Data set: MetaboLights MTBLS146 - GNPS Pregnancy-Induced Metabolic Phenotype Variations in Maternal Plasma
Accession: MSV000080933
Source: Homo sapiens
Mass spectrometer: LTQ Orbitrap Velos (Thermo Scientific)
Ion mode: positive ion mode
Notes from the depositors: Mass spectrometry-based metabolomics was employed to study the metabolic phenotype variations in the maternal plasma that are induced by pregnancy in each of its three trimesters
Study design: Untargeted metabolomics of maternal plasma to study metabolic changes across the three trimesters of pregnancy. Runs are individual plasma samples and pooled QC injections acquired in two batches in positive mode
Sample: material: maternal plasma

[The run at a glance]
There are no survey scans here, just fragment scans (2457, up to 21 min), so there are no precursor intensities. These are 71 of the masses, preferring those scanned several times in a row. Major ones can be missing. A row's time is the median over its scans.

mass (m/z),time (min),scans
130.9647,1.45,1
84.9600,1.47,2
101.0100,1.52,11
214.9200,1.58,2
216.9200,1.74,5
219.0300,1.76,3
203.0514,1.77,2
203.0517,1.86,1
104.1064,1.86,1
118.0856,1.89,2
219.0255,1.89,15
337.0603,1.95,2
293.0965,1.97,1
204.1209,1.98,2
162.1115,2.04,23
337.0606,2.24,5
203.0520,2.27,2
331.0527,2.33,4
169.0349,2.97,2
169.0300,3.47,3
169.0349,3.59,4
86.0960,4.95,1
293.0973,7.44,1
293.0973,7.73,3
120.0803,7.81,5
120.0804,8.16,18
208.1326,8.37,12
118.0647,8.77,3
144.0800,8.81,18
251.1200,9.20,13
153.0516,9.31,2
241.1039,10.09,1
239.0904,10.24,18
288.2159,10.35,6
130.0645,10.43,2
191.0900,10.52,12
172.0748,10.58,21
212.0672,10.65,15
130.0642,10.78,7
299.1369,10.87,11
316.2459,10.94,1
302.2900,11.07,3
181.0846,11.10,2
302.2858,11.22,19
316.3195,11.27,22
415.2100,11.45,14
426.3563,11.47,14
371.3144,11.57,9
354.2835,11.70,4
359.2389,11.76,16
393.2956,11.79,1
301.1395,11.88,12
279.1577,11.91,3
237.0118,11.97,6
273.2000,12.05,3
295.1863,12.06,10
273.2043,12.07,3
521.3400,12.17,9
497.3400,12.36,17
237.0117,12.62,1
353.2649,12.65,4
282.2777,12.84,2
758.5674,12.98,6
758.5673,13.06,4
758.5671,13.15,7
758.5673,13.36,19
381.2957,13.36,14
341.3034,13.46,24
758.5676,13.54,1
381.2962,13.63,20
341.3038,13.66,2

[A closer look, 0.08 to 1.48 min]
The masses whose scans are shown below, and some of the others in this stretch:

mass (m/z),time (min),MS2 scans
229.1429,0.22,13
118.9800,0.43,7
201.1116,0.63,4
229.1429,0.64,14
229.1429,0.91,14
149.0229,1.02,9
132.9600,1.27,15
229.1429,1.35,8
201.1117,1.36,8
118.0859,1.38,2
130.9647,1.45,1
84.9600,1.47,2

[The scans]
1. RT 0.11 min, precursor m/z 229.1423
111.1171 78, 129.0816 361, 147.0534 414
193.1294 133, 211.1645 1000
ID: The ion is C12H21O4+. This scan alone may not settle the call. Some main peaks are unassigned, so the spectrum may be mixed.

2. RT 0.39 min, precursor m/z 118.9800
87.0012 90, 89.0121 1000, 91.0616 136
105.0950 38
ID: Reads as inorganic or metal-containing ion. This scan alone may not settle the call. (p = 0.78)

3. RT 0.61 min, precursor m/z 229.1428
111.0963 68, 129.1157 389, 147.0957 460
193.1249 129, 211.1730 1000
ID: The ion is C12H21O4+. This scan alone may not settle the call. Some main peaks are unassigned, so the spectrum may be mixed.

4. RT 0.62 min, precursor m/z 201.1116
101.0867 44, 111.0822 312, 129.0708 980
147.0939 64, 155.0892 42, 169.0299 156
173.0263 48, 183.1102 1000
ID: Ion formula probably C10H17O4+. This scan alone may not settle the call. Some main peaks are unassigned, so the spectrum may be mixed.

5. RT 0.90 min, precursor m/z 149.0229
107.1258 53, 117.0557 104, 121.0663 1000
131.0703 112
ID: Ion formula probably C8H5O3+. This scan alone may not settle the call. Some main peaks are unassigned, so the spectrum may be mixed.

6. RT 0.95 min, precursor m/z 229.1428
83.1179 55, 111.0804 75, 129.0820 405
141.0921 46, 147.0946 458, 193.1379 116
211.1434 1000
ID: Ion formula probably C12H21O4+. This scan alone may not settle the call. Some main peaks are unassigned, so the spectrum may be mixed.

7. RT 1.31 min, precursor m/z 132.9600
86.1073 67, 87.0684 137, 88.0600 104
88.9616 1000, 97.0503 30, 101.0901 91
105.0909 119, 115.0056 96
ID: Reads as inorganic or metal-containing ion. (p = 0.80)

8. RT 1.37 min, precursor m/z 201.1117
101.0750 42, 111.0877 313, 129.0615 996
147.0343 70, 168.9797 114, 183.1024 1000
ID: Ion formula probably C10H17O4+. This scan alone may not settle the call. Some main peaks are unassigned, so the spectrum may be mixed.

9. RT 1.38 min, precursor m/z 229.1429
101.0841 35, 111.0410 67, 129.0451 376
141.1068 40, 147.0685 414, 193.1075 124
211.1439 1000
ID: Ion formula probably C12H21O4+. This scan alone may not settle the call. Some main peaks are unassigned, so the spectrum may be mixed.

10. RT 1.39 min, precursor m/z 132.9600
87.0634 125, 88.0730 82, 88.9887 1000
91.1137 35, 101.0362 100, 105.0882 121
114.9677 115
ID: Reads as inorganic or metal-containing ion. This scan alone may not settle the call. (p = 0.78)

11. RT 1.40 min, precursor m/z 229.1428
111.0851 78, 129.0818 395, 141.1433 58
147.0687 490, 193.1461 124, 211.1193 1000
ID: The ion is C12H21O4+. This scan alone may not settle the call. Some main peaks are unassigned, so the spectrum may be mixed.

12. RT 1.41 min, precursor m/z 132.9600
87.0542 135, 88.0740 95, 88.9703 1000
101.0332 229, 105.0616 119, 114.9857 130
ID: Reads as inorganic or metal-containing ion. This scan alone may not settle the call. (p = 0.78)

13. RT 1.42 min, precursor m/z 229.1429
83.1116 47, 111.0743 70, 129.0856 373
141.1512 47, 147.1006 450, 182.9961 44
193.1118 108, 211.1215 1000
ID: Ion formula probably C12H21O4+. This scan alone may not settle the call. Some main peaks are unassigned, so the spectrum may be mixed.

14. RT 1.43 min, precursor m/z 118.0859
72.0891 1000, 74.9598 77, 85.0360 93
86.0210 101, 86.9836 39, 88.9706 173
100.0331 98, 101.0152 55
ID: The ion is C5H12NO2+. This scan alone may not settle the call. Some main peaks are unassigned, so the spectrum may be mixed.

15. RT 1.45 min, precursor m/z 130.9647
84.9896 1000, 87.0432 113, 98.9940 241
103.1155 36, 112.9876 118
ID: Reads as inorganic or metal-containing ion. This scan alone may not settle the call. (p = 0.68)

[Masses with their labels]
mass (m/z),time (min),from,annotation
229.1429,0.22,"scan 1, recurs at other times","probably C12H21O4+ (the spectrum may be mixed) (perhaps background, or a peak's tail)"
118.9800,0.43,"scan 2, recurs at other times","probably an inorganic or metal-containing ion (perhaps background, or a peak's tail)"
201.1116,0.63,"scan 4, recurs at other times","tentatively C10H17O4+ (the spectrum may be mixed) (perhaps background, or a peak's tail)"
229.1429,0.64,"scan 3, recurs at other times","probably C12H21O4+ (the spectrum may be mixed) (perhaps background, or a peak's tail)"
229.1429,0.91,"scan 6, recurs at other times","tentatively C12H21O4+ (the spectrum may be mixed) (perhaps background, or a peak's tail)"
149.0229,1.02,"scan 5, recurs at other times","tentatively C8H5O3+ (the spectrum may be mixed) (perhaps background, or a peak's tail)"
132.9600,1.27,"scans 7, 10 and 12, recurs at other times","probably an inorganic or metal-containing ion (perhaps background, or a peak's tail)"
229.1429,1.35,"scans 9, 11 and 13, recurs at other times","tentatively C12H21O4+ (the spectrum may be mixed) (perhaps background, or a peak's tail)"
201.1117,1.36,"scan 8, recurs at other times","tentatively C10H17O4+ (the spectrum may be mixed) (perhaps background, or a peak's tail)"
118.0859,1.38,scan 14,probably C5H12NO2+ (the spectrum may be mixed)
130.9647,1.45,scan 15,probably an inorganic or metal-containing ion
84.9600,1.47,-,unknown